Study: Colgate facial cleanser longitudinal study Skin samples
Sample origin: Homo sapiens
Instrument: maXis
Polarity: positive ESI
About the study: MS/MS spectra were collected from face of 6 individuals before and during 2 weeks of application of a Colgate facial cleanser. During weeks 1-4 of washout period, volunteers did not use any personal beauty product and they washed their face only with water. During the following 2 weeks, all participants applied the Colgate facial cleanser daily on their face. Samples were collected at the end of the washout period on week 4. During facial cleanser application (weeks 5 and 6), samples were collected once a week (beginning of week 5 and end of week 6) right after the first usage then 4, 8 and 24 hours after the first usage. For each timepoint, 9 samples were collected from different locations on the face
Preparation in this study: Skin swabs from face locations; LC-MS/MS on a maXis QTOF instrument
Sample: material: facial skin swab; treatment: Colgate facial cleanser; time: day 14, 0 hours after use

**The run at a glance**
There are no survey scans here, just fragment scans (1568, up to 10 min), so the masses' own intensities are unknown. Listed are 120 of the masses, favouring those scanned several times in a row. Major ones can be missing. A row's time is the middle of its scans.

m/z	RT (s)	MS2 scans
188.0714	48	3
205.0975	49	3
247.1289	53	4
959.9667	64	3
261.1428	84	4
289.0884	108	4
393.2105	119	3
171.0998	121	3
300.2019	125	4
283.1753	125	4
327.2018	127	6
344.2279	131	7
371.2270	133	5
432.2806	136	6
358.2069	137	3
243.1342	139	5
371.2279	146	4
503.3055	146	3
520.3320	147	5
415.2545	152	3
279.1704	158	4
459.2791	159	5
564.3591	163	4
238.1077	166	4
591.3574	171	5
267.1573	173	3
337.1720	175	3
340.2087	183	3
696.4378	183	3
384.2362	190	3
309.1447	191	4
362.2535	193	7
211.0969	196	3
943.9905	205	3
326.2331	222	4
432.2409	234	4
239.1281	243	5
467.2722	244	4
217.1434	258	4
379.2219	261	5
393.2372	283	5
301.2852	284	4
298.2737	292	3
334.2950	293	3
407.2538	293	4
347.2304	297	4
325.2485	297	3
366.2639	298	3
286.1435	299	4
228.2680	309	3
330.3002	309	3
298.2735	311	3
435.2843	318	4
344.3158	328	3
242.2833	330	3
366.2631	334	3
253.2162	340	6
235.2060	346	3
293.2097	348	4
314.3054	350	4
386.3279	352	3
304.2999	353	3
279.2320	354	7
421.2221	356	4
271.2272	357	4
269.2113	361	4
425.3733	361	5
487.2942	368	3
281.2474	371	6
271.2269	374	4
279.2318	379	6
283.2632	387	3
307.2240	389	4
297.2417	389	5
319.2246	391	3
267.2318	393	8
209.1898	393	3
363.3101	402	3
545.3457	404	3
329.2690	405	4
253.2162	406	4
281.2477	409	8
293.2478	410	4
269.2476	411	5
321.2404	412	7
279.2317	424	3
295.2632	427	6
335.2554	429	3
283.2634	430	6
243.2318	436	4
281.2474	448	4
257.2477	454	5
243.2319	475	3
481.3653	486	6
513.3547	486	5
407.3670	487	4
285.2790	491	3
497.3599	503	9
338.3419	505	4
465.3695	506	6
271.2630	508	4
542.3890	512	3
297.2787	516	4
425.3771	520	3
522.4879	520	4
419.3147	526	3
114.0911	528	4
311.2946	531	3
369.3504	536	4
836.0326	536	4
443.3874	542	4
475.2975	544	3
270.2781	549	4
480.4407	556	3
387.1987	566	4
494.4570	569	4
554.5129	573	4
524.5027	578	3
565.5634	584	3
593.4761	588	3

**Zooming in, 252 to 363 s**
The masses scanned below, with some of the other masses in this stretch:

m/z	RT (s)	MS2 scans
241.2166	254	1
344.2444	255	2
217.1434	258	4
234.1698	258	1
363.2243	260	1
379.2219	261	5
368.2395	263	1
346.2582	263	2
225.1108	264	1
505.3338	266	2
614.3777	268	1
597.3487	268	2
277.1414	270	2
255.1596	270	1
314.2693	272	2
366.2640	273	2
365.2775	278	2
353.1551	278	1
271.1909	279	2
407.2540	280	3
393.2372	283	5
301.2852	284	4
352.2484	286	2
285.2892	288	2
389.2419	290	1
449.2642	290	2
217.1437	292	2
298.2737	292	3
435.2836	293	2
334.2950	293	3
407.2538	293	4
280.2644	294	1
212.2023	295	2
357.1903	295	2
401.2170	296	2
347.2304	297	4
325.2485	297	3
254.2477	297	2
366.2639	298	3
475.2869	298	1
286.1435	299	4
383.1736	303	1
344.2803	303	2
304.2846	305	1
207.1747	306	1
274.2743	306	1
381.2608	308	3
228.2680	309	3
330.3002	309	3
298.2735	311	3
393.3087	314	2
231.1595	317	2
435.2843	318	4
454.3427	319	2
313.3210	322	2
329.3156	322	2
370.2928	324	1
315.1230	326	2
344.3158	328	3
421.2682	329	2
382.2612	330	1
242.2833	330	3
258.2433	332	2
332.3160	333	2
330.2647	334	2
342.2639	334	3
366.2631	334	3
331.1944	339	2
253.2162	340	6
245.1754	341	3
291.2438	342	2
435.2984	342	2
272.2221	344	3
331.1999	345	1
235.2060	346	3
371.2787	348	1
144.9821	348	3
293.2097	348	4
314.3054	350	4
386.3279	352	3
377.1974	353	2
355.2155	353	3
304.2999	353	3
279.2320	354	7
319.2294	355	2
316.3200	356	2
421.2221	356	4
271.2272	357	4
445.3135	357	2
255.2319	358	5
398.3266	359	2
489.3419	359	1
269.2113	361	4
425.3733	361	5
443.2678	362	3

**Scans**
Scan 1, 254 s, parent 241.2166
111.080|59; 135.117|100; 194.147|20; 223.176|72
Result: Best ion formula, uncertain: C15H29O2+.

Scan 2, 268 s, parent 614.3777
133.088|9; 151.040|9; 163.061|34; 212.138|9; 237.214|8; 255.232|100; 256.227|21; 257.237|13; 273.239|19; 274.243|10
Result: Best ion formula, uncertain: C28H56NO13+. This ion alone may not settle the call.
Peaks: m/z 256.227 C15H30NO2+; m/z 255.232 C16H31O2+; m/z 151.040 C8H7O3+

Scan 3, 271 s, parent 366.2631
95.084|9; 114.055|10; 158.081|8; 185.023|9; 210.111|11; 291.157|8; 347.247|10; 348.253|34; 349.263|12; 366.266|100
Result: Best ion formula, uncertain: C21H36NO4+.
Peaks: m/z 366.266 precursor; m/z 348.253 C21H34NO3+ (H2O lost); m/z 210.111 C11H16NO3+; m/z 158.081 C7H12NO3+; m/z 114.055 C5H8NO2+; m/z 95.084 C7H11+

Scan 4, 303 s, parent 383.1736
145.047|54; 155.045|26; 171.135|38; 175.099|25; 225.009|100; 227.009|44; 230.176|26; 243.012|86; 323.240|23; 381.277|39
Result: Unassigned.

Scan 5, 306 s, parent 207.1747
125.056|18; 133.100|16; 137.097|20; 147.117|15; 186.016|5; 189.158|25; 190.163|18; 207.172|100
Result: Composition C14H23O+; not identified further.

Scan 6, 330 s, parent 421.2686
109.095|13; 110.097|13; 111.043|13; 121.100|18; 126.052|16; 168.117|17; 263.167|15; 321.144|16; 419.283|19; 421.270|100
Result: Fragments with one fitting formula: 110.097 C7H12N+.

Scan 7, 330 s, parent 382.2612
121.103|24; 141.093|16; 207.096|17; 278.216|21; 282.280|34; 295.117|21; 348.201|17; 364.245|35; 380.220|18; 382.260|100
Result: Not annotated.

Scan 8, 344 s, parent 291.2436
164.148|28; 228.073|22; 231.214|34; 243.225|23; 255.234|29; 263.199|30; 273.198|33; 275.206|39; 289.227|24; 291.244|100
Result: Composition C18H31N2O+; not identified further. This scan alone may not settle the call. Some main peaks are unassigned, so the spectrum may be mixed.

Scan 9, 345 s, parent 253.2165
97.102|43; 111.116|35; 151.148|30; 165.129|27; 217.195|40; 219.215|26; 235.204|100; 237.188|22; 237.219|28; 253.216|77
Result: C16H29O2+; most likely C16H28O2 as [M+H]+. No structure assigned.
Peaks: m/z 253.216 precursor; m/z 235.204 C16H27O+ (H2O lost); m/z 217.195 C16H25+ (2 H2O lost); m/z 151.148 C11H19+; m/z 111.116 C8H15+; m/z 97.102 C7H13+

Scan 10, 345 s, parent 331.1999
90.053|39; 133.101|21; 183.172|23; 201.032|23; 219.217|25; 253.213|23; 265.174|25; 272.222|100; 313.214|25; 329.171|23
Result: Fragments with one fitting formula: 133.101 C10H13+.

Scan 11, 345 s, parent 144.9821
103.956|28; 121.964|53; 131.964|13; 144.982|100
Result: Best ion formula, uncertain: C5H2N2NaS+. This scan alone may not settle the call.

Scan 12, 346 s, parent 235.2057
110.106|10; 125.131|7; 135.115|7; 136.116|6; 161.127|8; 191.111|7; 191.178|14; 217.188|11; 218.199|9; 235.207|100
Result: Composition C16H27O+; not identified further. This scan alone may not settle the call.

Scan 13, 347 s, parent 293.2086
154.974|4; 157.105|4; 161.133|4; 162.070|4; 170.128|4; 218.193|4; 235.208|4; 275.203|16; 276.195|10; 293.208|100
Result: Best ion formula, uncertain: C18H29O3+. This scan alone may not settle the call.

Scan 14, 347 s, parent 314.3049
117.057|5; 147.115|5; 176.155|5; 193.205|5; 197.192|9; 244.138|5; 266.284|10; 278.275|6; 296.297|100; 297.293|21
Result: Best ion formula, uncertain: C19H40NO2+. This scan alone may not settle the call.

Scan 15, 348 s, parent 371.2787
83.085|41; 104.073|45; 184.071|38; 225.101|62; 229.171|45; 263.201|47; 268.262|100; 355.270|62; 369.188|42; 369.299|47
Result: Fragments with one fitting formula: 83.085 C6H11+.

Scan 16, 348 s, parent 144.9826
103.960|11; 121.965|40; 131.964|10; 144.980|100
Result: Likely inorganic or metal-containing ion.

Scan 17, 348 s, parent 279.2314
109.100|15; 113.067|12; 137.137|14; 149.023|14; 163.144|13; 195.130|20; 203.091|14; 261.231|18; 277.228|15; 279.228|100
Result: No annotation.

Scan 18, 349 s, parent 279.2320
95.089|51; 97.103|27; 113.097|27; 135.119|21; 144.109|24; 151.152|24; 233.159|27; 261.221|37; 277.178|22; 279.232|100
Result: C18H31O2+; most likely C18H30O2 as [M+H]+. No structure assigned.

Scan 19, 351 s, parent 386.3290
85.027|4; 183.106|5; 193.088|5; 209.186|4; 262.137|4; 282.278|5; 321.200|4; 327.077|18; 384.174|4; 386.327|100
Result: Best ion formula, uncertain: C22H44NO4+. This scan alone may not settle the call.

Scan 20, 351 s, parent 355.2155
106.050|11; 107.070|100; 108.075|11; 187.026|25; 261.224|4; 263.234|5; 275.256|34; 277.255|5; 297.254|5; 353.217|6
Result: Best ion formula, uncertain: C16H35O6S+. This scan alone may not settle the call.
Structure candidates for C16H34O6S [M+H]+, most likely first: 2-(2-dodecoxyethoxy)ethyl hydrogen sulfate, CCCCCCCCCCCCOCCOCCOS(=O)(=O)O, p=24%; dodecyl 2-(2-hydroxyethoxy)ethyl sulfate, CCCCCCCCCCCCOS(=O)(=O)OCCOCCO, p=9%; other, p=67%
Peaks: m/z 275.256 C16H35O3+ (SO3 lost); m/z 187.026 C4H11O6S+; m/z 107.070 C4H11O3+

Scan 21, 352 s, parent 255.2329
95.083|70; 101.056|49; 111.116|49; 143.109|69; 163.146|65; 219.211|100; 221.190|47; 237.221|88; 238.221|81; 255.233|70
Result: Best ion formula, uncertain: C16H31O2+. Some main peaks are unassigned, so the spectrum may be mixed.

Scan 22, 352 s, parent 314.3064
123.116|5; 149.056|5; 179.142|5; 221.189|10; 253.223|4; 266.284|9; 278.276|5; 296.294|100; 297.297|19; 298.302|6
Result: Composition C19H40NO2+; not identified further. This scan alone may not settle the call.
Peaks: m/z 296.294 C19H38NO+ (H2O lost); m/z 266.284 C18H36N+ (CH4O2 lost); m/z 123.116 C9H15+

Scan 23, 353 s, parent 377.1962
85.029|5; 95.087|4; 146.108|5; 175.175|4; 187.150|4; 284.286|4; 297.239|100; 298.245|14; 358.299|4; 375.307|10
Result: C16H34NaO6S+; most likely C16H34O6S as [M+Na]+. No structure assigned.
Structure candidates for C16H34O6S [M+Na]+, most likely first: 2-(2-dodecoxyethoxy)ethyl hydrogen sulfate, CCCCCCCCCCCCOCCOCCOS(=O)(=O)O, p=46%; other, p=54%
Peaks: m/z 297.239 C16H34NaO3+ (SO3 lost); m/z 187.150 C11H23S+; m/z 85.029 C4H5O2+

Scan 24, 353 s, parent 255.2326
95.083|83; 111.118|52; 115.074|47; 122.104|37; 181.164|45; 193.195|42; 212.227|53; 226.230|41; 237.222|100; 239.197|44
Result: Mass differences fit H2O to 237.222, HNCO to 212.227.

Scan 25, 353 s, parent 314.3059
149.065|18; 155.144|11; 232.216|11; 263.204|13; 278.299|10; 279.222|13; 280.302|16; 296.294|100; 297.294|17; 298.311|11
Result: C19H40NO2+; most likely C19H39NO2 as [M+H]+. No structure assigned.

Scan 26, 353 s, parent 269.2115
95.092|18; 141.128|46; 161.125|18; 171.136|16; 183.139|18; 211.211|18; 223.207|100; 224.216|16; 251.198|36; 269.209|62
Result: Best ion formula, uncertain: C16H29O3+.
Structure candidates for C16H28O3 [M+H]+, most likely first: CC1(C)CC(C2(C(=O)O)CCCCCC2)C(C)(C)O1, p=8%; 5-decyl-5-hydroxy-3,4-dimethylfuran-2-one, CCCCCCCCCCC1(O)OC(=O)C(C)=C1C, p=4%; other, p=88%
Peaks: m/z 269.209 precursor; m/z 251.198 C16H27O2+ (H2O lost); m/z 223.207 C15H27O+ (CH2O2 lost); m/z 171.136 C10H19O2+ (C6H10O lost); m/z 141.128 C9H17O+

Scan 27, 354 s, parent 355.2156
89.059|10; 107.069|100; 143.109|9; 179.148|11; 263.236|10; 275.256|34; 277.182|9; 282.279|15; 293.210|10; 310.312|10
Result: Elutes with scan 23, and the two masses fit one molecule, C16H34O6S, as [M+Na]+ there and [M+H]+ here. [M+H]+ of C16H34O6S; probably 2-(2-dodecoxyethoxy)ethyl hydrogen sulfate, CCCCCCCCCCCCOCCOCCOS(=O)(=O)O or a near isomer. Class: Organic sulfuric acids and derivatives. This scan alone may not settle the call.
Peaks: m/z 277.182 C14H29O3S+ (C2H6O3 lost); m/z 275.256 C16H35O3+ (SO3 lost); m/z 107.069 C4H11O3+; m/z 89.059 C4H9O2+

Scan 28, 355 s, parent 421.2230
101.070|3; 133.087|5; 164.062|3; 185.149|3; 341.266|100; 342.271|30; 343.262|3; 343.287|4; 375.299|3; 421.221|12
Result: C18H38NaO7S+; most likely C18H38O7S as [M+Na]+. No structure assigned.
Structure candidates for C18H38O7S [M+Na]+, most likely first: 2-[2-(2-dodecoxyethoxy)ethoxy]ethyl hydrogen sulfate, CCCCCCCCCCCCOCCOCCOCCOS(=O)(=O)O, p=52%; other, p=48%
Peaks: m/z 421.221 precursor; m/z 341.266 C18H38NaO4+ (SO3 lost)

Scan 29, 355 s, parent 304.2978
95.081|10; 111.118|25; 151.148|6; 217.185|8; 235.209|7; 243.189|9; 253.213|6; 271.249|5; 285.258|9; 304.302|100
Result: Composition C21H38N+; not identified further. This scan alone may not settle the call.

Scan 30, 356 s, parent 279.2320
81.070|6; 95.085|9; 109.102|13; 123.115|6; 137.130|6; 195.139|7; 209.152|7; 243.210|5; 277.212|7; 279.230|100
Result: Composition C18H31O2+; not identified further. Class: Fatty Acyls.
Peaks: m/z 279.230 precursor; m/z 243.210 C18H27+ (2 H2O lost); m/z 209.152 C13H21O2+ (C5H10 lost); m/z 195.139 C12H19O2+ (C6H12 lost); m/z 109.102 C8H13+; m/z 95.085 C7H11+; m/z 81.070 C6H9+

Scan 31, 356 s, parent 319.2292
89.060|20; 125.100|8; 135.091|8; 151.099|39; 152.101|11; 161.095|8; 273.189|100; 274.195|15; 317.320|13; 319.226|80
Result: Mass differences fit C2H6O to 273.189. Fragments with one fitting formula: 89.060 C4H9O2+. Often a marker: 89.060 (polyethylene glycol unit); isomers are possible.

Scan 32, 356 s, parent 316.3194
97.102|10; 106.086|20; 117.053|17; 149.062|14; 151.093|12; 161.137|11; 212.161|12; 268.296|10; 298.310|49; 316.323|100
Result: Best ion formula, uncertain: C19H42NO2+.

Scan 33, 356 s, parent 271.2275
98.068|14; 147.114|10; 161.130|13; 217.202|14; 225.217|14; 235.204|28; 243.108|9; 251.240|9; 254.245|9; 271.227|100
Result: Best ion formula, uncertain: C16H31O3+. This scan alone may not settle the call.

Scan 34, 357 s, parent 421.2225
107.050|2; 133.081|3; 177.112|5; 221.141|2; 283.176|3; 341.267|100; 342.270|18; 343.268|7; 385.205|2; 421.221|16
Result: [M+Na]+ of C18H38O7S; probably 2-[2-(2-dodecoxyethoxy)ethoxy]ethyl hydrogen sulfate, CCCCCCCCCCCCOCCOCCOCCOS(=O)(=O)O or a near isomer.
Peaks: m/z 421.221 precursor; m/z 341.267 C18H38NaO4+ (SO3 lost); m/z 177.112 C8H17O4+

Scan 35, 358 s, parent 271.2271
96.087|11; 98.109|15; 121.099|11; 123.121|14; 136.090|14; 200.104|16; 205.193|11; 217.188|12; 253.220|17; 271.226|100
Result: Composition C16H31O3+; not identified further. This scan alone may not settle the call.

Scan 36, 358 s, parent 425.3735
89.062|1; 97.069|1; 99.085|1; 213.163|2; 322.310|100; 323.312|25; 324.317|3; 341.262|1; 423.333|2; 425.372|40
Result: [M+H]+ of C25H48N2O3; a weak lead is CCCCCCCCC=CCCCCCCCC(=O)NCCC[N+](C)(C)CC(=O)[O-] or something close to it.
Peaks: m/z 425.372 precursor; m/z 322.310 C21H40NO+

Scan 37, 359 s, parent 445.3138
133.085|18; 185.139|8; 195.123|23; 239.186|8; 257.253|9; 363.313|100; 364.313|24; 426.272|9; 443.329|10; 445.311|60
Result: Best ion formula, uncertain: C22H46NaO7+. This ion alone may not settle the call.

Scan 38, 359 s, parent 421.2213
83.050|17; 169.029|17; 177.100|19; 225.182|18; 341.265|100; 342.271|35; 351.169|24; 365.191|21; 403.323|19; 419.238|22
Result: Best ion formula, uncertain: C18H38NaO7S+.

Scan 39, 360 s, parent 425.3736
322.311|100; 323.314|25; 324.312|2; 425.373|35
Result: [M+H]+ of C25H48N2O3; a weak lead is CCCCCCCCC=CCCCCCCCC(=O)NCCC[N+](C)(C)CC(=O)[O-] or something close to it.
Peaks: m/z 425.373 precursor; m/z 322.311 C21H40NO+

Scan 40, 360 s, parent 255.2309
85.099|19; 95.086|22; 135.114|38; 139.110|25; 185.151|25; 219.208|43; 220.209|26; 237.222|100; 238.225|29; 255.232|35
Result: C16H31O2+; most likely C16H30O2 as [M+H]+. No structure assigned.

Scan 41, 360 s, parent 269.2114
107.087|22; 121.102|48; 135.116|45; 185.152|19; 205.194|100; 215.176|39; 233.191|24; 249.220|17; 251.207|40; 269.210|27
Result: Best ion formula, uncertain: C16H29O3+.
Peaks: m/z 269.210 precursor; m/z 233.191 C16H25O+ (2 H2O lost); m/z 205.194 C15H25+ (CH2O2 + H2O lost); m/z 185.152 C11H21O2+ (C5H8O lost); m/z 135.116 C10H15+; m/z 121.102 C9H13+

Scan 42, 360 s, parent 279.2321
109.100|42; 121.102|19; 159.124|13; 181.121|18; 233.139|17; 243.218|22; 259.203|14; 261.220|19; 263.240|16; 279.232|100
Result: C18H31O2+; most likely C18H30O2 as [M+H]+. No structure assigned.

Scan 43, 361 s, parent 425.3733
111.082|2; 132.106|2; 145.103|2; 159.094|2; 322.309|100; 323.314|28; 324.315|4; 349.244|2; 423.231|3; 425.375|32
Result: C25H49N2O3+; most likely C25H48N2O3 as [M+H]+. No structure assigned. This scan alone may not settle the call.
Structure candidates, most likely first: CCCCCCCCC=CCCCCCCCC(=O)NCCC[N+](C)(C)CC(=O)[O-] as [M+H]+, p=34%; CCCCCCCCC=CCCCCCCCC(=O)NCCC[N+](C)(C)CC(=O)O as [M]+, p=17%; CCCCCCC=CCCCCCCCCCC(=O)NCCC[N+](C)(C)CC(=O)[O-] as [M+H]+, p=5%; other, p=44%
Peaks: m/z 425.375 precursor; m/z 322.309 C21H40NO+

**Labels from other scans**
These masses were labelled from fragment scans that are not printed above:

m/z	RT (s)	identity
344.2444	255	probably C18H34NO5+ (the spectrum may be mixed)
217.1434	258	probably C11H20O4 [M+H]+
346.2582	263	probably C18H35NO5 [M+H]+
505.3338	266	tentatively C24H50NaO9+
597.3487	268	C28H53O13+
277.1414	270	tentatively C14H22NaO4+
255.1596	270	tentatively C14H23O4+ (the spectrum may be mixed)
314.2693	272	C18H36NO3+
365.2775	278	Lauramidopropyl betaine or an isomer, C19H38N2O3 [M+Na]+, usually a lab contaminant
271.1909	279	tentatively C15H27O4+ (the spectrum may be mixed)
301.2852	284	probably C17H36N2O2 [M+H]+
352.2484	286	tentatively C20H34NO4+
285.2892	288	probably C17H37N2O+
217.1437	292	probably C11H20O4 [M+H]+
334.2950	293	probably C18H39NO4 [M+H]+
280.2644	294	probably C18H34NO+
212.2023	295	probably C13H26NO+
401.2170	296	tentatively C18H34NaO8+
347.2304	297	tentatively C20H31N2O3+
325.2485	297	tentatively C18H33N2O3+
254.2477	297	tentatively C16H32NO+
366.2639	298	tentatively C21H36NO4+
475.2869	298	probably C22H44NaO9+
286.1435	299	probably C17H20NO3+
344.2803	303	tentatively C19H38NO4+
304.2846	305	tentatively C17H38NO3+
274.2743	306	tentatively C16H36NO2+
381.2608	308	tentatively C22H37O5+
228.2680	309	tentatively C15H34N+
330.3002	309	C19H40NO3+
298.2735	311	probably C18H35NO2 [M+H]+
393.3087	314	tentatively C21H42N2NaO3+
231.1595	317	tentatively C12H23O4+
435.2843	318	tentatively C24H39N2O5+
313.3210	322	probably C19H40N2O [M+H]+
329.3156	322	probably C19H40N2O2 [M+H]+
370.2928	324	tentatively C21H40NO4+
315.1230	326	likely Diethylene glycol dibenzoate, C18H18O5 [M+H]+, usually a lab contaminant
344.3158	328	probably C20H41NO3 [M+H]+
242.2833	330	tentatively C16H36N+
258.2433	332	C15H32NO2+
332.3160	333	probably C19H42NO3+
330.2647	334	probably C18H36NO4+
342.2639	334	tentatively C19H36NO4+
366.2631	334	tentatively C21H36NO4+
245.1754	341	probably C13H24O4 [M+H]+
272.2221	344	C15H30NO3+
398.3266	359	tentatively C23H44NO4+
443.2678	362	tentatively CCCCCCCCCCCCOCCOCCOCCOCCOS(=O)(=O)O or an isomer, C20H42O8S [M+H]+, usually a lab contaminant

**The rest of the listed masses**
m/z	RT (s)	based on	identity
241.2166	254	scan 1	tentatively C15H29O2+
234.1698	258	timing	probably [M+NH4]+ of the molecule that gives 217.1434 (C11H20O4)
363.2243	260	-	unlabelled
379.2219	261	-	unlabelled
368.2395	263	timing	probably [M+Na]+ of the molecule that gives 346.2582 (C18H35NO5)
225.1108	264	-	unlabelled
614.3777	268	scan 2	tentatively C28H56NO13+
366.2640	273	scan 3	tentatively C21H36NO4+
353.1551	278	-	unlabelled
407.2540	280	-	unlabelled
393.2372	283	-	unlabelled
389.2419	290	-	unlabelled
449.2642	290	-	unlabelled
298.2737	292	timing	probably [M+H-2H2O]+ of the molecule that gives 334.2950 (C18H39NO4)
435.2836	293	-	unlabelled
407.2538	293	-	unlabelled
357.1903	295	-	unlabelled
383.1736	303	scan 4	unlabelled
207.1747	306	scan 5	probably C14H23O+
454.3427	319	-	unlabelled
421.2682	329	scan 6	unlabelled
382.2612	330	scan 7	unlabelled
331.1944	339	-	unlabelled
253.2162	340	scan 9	probably C16H28O2 [M+H]+
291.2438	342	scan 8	probably C18H31N2O+ (the spectrum may be mixed)
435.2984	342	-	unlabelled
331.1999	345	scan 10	unlabelled
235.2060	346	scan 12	probably C16H27O+
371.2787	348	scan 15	unlabelled
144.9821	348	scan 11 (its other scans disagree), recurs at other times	tentatively C5H2N2NaS+ (perhaps background, or a peak's tail)
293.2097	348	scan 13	tentatively C18H29O3+
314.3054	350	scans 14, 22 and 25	probably C19H39NO2 [M+H]+
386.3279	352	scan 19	tentatively C22H44NO4+
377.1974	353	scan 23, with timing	probably [M+Na]+ of the molecule that gives 355.2155 (likely 2-(2-dodecoxyethoxy)ethyl hydrogen sulfate or an isomer), usually a lab contaminant
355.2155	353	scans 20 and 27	likely 2-(2-dodecoxyethoxy)ethyl hydrogen sulfate or an isomer, C16H34O6S [M+H]+, usually a lab contaminant
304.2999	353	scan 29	probably C21H38N+
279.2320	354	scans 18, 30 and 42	probably C18H30O2 [M+H]+
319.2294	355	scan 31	unlabelled
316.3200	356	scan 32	tentatively C19H42NO2+
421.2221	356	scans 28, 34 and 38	likely 2-[2-(2-dodecoxyethoxy)ethoxy]ethyl hydrogen sulfate or an isomer, C18H38O7S [M+Na]+, usually a lab contaminant
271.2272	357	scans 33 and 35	tentatively C16H31O3+
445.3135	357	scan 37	tentatively C22H46NaO7+
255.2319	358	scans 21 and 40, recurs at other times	probably C16H30O2 [M+H]+ (perhaps background, or a peak's tail)
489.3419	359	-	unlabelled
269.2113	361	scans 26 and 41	tentatively C16H29O3+
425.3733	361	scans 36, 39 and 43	tentatively CCCCCCCCC=CCCCCCCCC(=O)NCCC[N+](C)(C)CC(=O)[O-] or an isomer, C25H48N2O3 [M+H]+, usually a lab contaminant

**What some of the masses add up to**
- At 258 s, 2 masses probably come from one molecule, C11H20O4: 217.1434 [M+H]+ and 234.1698 [M+NH4]+.
- At 263 s, 2 masses probably come from one molecule, C18H35NO5: 346.2582 [M+H]+ and 368.2395 [M+Na]+.
- At 293 s, 2 masses probably come from one molecule, C18H39NO4: 334.2950 [M+H]+ and 298.2737 [M+H-2H2O]+.
- At 353 s, 2 masses probably come from one molecule, likely 2-(2-dodecoxyethoxy)ethyl hydrogen sulfate or an isomer (C16H34O6S), usually a lab contaminant: 355.2155 [M+H]+ and 377.1974 [M+Na]+.